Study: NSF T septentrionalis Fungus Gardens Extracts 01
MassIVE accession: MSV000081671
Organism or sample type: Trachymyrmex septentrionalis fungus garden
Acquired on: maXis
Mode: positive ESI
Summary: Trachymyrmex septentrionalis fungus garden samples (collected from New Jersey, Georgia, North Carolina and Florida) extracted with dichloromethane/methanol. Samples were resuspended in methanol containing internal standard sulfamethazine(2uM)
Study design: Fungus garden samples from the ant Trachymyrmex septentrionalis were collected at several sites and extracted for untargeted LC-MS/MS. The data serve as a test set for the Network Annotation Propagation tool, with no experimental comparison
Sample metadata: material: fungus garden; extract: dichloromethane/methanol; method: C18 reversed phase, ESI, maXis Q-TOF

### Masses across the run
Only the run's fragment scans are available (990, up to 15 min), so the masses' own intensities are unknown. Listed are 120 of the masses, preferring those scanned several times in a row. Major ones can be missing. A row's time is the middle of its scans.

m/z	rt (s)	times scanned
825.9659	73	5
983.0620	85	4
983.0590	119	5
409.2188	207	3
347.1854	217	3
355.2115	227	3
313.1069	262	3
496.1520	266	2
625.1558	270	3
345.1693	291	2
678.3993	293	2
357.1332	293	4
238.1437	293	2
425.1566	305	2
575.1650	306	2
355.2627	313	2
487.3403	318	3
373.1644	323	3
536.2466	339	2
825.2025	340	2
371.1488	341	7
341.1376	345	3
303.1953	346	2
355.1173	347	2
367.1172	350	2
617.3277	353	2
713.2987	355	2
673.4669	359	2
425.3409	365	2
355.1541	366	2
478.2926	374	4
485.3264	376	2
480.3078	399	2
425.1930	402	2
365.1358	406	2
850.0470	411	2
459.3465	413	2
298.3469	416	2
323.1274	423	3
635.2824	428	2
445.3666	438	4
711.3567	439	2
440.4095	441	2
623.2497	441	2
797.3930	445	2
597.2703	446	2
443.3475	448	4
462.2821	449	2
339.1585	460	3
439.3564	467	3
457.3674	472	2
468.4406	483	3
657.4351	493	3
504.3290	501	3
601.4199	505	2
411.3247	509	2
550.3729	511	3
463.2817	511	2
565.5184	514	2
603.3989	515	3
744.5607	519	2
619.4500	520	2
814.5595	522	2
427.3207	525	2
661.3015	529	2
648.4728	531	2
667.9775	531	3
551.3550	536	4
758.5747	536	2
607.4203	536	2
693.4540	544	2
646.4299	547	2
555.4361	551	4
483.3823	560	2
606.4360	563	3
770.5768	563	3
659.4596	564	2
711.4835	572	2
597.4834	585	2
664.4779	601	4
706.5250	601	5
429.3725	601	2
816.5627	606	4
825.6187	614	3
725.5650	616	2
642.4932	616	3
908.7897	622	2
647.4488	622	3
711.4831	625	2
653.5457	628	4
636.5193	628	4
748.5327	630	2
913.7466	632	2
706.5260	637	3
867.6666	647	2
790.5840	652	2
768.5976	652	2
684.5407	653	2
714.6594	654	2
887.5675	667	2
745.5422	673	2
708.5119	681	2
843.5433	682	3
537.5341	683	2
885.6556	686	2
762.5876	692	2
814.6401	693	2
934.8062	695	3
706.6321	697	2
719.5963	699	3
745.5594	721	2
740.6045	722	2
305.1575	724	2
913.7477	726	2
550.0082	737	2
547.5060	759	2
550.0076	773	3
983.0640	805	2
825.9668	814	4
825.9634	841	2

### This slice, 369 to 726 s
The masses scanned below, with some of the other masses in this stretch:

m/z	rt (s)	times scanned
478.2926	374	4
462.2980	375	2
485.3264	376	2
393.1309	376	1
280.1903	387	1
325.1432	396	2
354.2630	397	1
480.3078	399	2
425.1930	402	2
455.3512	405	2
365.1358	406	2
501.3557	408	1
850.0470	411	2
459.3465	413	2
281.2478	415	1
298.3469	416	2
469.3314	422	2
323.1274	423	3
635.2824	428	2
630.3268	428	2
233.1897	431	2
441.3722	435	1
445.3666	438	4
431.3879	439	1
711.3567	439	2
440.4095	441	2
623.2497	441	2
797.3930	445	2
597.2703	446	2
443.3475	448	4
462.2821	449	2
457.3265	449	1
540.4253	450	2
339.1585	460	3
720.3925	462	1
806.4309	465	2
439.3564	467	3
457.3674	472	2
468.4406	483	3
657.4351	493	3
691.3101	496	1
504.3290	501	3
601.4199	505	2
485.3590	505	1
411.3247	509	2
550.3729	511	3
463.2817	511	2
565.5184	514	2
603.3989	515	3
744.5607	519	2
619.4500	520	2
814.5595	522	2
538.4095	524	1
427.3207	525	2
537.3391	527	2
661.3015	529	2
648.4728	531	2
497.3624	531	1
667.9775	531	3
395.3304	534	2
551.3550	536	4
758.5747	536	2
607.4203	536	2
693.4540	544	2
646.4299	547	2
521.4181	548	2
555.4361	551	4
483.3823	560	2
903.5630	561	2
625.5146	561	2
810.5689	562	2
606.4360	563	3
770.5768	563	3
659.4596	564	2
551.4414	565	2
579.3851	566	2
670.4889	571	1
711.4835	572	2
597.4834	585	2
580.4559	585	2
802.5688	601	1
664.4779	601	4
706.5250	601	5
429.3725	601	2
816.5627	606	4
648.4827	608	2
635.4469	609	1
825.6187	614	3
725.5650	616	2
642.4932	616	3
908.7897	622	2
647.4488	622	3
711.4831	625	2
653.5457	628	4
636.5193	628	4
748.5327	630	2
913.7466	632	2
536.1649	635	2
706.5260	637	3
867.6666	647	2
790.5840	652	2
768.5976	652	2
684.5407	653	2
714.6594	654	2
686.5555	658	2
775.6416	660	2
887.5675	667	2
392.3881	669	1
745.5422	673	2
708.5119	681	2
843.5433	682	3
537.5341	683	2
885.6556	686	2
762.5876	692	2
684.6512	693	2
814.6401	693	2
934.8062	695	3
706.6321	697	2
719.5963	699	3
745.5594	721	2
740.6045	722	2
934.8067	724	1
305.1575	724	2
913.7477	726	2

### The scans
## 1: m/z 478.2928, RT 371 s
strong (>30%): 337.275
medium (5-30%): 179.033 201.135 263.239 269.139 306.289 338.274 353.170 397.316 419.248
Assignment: Assigned product ions: 337.275 C21H37O3+, 179.033 C9H7O4+. Level 3: LPE 18:2 | C23H44NO7P | [M+H]+.

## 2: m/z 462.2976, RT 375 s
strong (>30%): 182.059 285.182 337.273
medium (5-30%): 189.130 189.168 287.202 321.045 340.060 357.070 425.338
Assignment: Ion formula probably C23H45NO6P+. Another ion of the same compound would help confirm this.

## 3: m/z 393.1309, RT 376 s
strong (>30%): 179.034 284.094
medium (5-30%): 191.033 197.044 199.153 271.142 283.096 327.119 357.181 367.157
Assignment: Fragment formulas: 327.119 C17H20NaO5+, 283.096 C17H15O4+, 197.044 C9H9O5+, 179.034 C9H7O4+. Ion formula probably C21H22NaO6+. Much of the strong signal is not assigned to this ion.

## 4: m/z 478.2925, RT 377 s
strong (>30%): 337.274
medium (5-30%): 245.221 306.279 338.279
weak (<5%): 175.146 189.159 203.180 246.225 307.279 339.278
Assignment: Fragment formulas: 337.274 C21H37O3+, 306.279 C20H36NO+. lysophosphatidylethanolamine; LPE 18:2; C23H44NO7P; [M+H]+.

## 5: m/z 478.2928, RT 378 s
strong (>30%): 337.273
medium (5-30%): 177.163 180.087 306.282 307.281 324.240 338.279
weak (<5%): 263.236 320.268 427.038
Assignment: Peaks explained: 337.273 C21H37O3+, 263.236 C18H31O+, 177.163 C13H21+. Lipid: LPE 18:2 (C23H44NO7P, [M+H]+). The chain is known only by its carbons and double bonds.

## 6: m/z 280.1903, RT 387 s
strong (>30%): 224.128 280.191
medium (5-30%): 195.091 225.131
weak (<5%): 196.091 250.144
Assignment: Likely formula C16H25NO3 ([M+H]+, ion C16H26NO3+).

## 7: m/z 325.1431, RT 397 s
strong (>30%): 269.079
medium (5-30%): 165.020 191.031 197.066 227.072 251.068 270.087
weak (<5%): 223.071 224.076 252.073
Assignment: Precursor loses C4H8 to 269.079. Likely formula C20H20O4 ([M+H]+, ion C20H21O4+).

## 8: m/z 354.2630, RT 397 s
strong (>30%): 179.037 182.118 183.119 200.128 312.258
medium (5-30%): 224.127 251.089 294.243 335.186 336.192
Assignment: Assigned ions: 200.128 C10H18NO3+, 182.118 C10H16NO2+. Ion formula C20H36NO4+; adduct and structure open.

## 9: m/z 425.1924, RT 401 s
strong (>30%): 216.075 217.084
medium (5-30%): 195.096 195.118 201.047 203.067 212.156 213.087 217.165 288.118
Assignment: Ion formula probably C23H30NaO6+. Much of the strong signal is not assigned to this ion.

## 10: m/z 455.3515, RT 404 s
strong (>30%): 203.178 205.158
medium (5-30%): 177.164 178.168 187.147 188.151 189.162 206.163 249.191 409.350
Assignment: Assigned ions: 205.158 C14H21O+, 203.178 C15H23+, 177.164 C13H21+. Ion formula C30H47O3+; adduct and structure open.

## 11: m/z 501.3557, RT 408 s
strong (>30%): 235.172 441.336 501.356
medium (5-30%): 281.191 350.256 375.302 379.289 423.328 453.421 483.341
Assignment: Precursor loses C2H4O2 to 441.336. Fragment formulas: 441.336 C29H45O3+, 281.191 C20H25O+. Ion formula probably C31H49O5+. Much of the strong signal is not assigned to this ion.

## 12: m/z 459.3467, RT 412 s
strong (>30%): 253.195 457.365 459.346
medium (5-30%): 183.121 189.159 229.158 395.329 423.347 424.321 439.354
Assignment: Precursor loses CH2O2 + H2O to 395.329. Fragment formulas: 395.329 C28H43O+, 253.195 C19H25+. Ion formula probably C29H47O4+.

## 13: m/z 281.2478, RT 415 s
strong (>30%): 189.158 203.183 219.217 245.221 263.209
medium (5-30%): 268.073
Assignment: Ion formula C18H33O2+; adduct and structure open. This scan alone may not settle the call. Much of the strong signal is not assigned to this ion.

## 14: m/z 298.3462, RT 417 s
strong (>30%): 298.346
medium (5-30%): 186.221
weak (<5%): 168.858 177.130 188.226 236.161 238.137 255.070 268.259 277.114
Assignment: Ion formula probably C20H44N+.

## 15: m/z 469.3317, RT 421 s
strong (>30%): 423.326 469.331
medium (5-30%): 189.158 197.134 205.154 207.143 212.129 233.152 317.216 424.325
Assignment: Precursor loses CH2O2 to 423.326. Ion formula probably C30H45O4+.

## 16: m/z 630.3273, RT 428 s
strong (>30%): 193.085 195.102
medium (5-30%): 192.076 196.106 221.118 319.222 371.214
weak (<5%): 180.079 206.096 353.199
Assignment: Fragment formulas: 195.102 C11H15O3+, 193.085 C11H13O3+. Likely formula C34H44O10 ([M+NH4]+, ion C34H48NO10+).
Candidates for C34H44O10 [M+NH4]+, with the chance of each: CC=Cc1cc(OC)c(OC(C)Cc2cc(OC)c(OC(C)C(O)c3cc(OC)c(OC)c(OC)c3)c(OC)c2)c(OC)c1 (in silico) (12%); other (88%)

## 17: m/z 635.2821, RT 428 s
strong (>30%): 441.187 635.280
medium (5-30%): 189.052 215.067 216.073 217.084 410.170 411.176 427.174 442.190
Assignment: Elutes with scan 16, and the two masses fit one molecule, C34H44O10, as [M+NH4]+ there and [M+Na]+ here. So this ion is probably C34H44NaO10+.

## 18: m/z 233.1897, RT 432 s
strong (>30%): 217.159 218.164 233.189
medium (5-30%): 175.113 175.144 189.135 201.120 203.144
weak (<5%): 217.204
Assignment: Fragment formulas: 217.159 C15H21O+, 203.144 C14H19O+. Ion formula probably C16H25O+.

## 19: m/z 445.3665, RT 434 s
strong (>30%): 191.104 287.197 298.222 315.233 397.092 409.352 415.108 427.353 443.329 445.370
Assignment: Ion formula probably C29H49O3+. Much of the strong signal is not assigned to this ion.

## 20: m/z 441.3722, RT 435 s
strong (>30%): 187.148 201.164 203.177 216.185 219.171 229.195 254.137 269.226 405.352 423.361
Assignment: Precursor loses H2O to 423.361, 2 H2O to 405.352. Assigned ions: 269.226 C20H29+, 201.164 C15H21+. Ion formula C30H49O2+; adduct and structure open.

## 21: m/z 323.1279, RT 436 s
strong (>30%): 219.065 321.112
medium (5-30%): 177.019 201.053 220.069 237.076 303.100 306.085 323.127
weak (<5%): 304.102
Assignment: Likely formula C20H18O4 ([M+H]+, ion C20H19O4+).

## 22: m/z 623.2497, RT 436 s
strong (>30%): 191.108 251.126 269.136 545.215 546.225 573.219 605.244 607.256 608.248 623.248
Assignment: Ion formula probably C35H35N4O7+.

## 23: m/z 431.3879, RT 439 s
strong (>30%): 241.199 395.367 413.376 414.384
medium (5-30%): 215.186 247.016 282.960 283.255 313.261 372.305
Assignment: Precursor loses H2O to 413.376, 2 H2O to 395.367. Peaks explained: 413.376 C29H49O+, 395.367 C29H47+. Ion formula C29H51O2+; adduct and structure open. Much of the strong signal is not assigned to this ion.

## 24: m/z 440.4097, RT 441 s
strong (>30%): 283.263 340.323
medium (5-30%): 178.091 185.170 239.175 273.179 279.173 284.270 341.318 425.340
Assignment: Ion formula probably C27H54NO3+.

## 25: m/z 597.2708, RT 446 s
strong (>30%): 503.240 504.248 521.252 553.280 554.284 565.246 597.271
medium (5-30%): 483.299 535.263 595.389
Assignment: Precursor loses CH4O to 565.246, CO2 to 553.280. Peaks explained: 565.246 C33H33N4O5+, 553.280 C33H37N4O4+, 504.248 C29H34N3O5+. Ion formula probably C34H37N4O6+.

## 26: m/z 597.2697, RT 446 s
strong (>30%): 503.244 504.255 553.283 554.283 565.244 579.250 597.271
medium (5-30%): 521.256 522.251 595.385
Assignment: Precursor loses CH4O to 565.244. Assigned ions: 565.244 C33H33N4O5+, 553.283 C33H37N4O4+. Ion formula probably C34H37N4O6+.

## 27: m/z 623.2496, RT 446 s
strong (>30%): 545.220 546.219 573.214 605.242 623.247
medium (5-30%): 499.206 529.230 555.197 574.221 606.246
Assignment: Fragments: 605.242 C35H33N4O6+, 573.214 C34H29N4O5+, 545.220 C33H29N4O4+, 529.230 C31H33N2O6+. Likely formula C35H34N4O7 ([M+H]+, ion C35H35N4O7+). Likely class: Tetrapyrroles and derivatives.

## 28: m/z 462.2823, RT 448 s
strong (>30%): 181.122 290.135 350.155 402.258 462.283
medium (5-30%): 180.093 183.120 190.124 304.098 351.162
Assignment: Ion formula probably C24H41NNaO6+. This scan alone may not settle the call.

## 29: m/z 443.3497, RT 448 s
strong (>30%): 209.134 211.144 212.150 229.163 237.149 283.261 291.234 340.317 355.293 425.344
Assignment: Ion formula probably C29H47O3+. This scan alone may not settle the call.

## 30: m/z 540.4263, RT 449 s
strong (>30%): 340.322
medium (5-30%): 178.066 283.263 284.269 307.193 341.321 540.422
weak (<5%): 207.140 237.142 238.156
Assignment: Fragment formulas: 340.322 C21H42NO2+, 283.263 C18H35O2+, 178.066 C13H8N+. Ion formula probably C31H58NO6+.

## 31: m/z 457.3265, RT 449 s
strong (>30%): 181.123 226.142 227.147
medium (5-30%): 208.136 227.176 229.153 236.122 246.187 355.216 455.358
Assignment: Fragments: 229.153 C11H21N2O3+, 227.176 C12H23N2O2+, 181.123 C11H17O2+. Ion formula probably C24H45N2O6+.

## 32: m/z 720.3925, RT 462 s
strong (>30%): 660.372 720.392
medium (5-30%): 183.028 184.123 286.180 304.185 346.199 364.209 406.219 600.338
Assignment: Precursor loses C2H4O2 to 660.372. No confident formula. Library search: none.

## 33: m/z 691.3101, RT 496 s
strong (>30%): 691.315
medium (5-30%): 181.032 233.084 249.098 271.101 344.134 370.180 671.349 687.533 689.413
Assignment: Ion formula probably C34H54NaO9P2+. Another ion of the same compound would help confirm this.

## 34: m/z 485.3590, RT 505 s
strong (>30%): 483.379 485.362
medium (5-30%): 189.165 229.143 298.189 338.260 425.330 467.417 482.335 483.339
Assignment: Ion formula probably C29H50NaO4+. Another ion of the same compound would help confirm this.

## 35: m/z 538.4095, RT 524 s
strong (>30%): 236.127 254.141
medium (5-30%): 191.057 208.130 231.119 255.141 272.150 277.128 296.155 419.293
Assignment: Ion formula probably C31H56NO6+. This scan alone may not settle the call.

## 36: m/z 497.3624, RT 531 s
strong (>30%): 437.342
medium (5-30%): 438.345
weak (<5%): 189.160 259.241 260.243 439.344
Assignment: Precursor loses C2H4O2 to 437.342. Ion formula probably C32H49O4+. This spectrum alone may not be enough to confirm it.

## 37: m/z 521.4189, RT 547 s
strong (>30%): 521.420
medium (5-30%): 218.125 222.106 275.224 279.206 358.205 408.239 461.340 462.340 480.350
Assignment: Ion formula probably C30H58NaO5+. Another ion of the same compound would help confirm this.

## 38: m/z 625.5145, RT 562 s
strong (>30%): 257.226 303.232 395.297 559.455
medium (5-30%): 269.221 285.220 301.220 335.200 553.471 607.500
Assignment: Ion formula probably C36H69N2O6+. This scan alone may not settle the call.

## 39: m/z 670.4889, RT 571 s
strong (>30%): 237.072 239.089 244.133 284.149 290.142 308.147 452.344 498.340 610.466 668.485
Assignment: Precursor loses C2H4O2 to 610.466. Ion formula probably C37H68NO9+. Another ion of the same compound would help confirm this.

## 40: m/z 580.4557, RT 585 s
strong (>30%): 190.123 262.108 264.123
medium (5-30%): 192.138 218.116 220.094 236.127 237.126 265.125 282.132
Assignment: Ion formula probably C34H62NO6+. Another ion of the same compound would help confirm this.

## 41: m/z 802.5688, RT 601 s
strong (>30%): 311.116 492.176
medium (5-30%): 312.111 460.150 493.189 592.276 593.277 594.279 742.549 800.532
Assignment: Precursor loses C2H4O2 to 742.549. No confident formula. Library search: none.

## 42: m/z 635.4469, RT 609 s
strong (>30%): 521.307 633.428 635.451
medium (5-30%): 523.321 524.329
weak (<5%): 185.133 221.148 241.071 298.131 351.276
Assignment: Ion formula probably C35H64NaO8+. Another ion of the same compound would help confirm this.

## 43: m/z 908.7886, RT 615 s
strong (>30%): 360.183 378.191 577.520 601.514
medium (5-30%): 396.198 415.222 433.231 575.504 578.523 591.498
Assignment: Ion formula probably C55H106NO8+. This scan alone may not settle the call.

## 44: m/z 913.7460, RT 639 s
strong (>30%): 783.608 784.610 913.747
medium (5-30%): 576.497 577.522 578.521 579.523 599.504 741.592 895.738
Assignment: Precursor loses H2O to 895.738. Ion formula probably C55H102NaO8+.

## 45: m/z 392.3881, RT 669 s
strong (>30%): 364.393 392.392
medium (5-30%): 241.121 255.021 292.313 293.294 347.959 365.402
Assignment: Precursor loses CO to 364.393. Ranked ion formulas (unconfirmed): C26H50NO+, score 0.31. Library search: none.

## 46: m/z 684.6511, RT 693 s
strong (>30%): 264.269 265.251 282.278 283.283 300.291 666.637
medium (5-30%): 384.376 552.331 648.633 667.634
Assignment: Probably Cer 42:0;O4, C42H85NO5, as [M+H]+.

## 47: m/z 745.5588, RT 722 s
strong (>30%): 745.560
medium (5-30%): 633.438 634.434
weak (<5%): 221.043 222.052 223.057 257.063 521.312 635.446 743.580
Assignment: Assigned product ions: 633.438 C37H61O8+, 521.312 C29H45O8+. Ion formula probably C45H77O8+.

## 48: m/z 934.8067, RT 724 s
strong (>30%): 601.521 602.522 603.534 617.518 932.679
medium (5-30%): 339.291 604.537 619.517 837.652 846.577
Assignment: Ion formula probably C57H108NO8+.

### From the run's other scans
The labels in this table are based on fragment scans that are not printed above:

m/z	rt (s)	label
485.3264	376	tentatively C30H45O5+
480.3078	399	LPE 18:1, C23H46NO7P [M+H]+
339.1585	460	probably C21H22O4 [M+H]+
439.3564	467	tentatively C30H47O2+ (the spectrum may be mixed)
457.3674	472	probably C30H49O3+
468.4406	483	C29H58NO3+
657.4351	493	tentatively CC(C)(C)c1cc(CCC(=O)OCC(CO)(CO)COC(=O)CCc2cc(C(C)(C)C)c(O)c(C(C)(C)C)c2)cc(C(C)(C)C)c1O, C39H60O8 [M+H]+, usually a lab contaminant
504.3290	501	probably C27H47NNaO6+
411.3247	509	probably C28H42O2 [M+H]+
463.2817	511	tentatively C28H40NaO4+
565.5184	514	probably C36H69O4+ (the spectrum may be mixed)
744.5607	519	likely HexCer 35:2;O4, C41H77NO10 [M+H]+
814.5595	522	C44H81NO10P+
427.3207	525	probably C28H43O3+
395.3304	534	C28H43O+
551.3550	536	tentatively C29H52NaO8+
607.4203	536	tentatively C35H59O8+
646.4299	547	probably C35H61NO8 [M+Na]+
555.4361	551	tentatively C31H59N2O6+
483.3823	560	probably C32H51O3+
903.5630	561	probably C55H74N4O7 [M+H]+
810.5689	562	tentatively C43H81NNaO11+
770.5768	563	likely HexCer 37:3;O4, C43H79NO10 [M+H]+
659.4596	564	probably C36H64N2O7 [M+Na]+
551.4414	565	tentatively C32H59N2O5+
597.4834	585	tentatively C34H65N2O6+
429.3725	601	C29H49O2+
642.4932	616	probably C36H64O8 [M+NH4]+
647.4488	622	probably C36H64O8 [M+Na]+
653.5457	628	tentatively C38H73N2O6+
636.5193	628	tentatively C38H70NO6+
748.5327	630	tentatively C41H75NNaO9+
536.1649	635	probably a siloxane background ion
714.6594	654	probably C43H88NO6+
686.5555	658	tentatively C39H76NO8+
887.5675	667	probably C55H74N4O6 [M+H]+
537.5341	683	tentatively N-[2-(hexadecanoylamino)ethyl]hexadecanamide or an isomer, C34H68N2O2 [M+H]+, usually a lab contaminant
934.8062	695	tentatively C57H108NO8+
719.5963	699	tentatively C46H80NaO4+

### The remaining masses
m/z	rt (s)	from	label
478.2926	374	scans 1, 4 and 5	LPE 18:2, C23H44NO7P [M+H]+
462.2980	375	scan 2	tentatively C23H45NO6P+
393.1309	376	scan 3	tentatively C21H22NaO6+ (the spectrum may be mixed)
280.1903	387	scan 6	probably C16H25NO3 [M+H]+
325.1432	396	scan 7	probably C20H20O4 [M+H]+
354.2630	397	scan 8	C20H36NO4+
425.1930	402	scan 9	tentatively C23H30NaO6+ (the spectrum may be mixed)
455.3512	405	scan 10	probably C30H47O3+
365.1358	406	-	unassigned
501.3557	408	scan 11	tentatively C31H49O5+ (the spectrum may be mixed)
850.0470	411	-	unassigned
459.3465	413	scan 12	tentatively C29H47O4+
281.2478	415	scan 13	probably C18H33O2+ (the spectrum may be mixed)
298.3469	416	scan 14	tentatively C20H44N+
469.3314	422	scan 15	tentatively C30H45O4+
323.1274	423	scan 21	probably C20H18O4 [M+H]+
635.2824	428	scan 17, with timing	probably [M+Na]+ of the molecule that gives 630.3268 (C34H44O10)
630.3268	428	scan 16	probably C34H44O10 [M+NH4]+
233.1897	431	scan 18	tentatively C16H25O+
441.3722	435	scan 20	probably C30H49O2+
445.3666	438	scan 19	tentatively C29H49O3+ (the spectrum may be mixed)
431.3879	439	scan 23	probably C29H51O2+ (the spectrum may be mixed)
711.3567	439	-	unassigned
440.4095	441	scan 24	tentatively C27H54NO3+
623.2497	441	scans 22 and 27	probably C35H34N4O7 [M+H]+
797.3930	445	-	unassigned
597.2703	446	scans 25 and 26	tentatively C34H37N4O6+
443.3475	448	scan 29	tentatively C29H47O3+
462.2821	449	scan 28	tentatively C24H41NNaO6+
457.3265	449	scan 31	tentatively C24H45N2O6+
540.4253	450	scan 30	tentatively C31H58NO6+
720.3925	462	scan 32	unassigned
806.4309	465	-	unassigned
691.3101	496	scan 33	tentatively C34H54NaO9P2+
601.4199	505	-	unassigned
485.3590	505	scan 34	tentatively C29H50NaO4+
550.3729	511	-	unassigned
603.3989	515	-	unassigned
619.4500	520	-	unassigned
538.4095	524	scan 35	tentatively C31H56NO6+
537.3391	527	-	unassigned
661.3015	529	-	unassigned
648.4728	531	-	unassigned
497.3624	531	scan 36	tentatively C32H49O4+
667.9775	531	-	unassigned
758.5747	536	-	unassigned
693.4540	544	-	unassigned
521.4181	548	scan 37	tentatively C30H58NaO5+
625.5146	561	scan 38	tentatively C36H69N2O6+
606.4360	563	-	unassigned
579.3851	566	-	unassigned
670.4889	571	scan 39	tentatively C37H68NO9+
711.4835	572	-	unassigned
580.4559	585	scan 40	tentatively C34H62NO6+
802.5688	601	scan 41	unassigned
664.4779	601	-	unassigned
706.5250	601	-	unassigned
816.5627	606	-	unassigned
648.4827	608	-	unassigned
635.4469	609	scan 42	tentatively C35H64NaO8+
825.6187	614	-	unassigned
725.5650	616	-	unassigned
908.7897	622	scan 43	tentatively C55H106NO8+
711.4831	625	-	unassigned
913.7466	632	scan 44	tentatively C55H102NaO8+
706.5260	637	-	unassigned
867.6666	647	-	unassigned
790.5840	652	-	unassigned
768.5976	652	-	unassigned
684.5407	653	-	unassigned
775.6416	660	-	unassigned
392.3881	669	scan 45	unassigned
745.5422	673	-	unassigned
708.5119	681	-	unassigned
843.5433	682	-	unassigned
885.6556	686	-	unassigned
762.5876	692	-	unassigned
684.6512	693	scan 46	likely Cer 42:0;O4, C42H85NO5 [M+H]+
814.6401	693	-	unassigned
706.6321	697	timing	probably [M+Na]+ of the molecule that gives 684.6512 (likely Cer 42:0;O4)
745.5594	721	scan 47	tentatively C45H77O8+
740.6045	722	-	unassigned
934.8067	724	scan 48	tentatively C57H108NO8+
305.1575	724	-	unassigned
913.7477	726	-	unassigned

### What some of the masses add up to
- At 428 s, 2 masses probably come from one molecule, C34H44O10: 630.3268 [M+NH4]+ and 635.2824 [M+Na]+.
- At 693 s, 2 masses probably come from one molecule, likely Cer 42:0;O4 (C42H85NO5): 684.6512 [M+H]+ and 706.6321 [M+Na]+.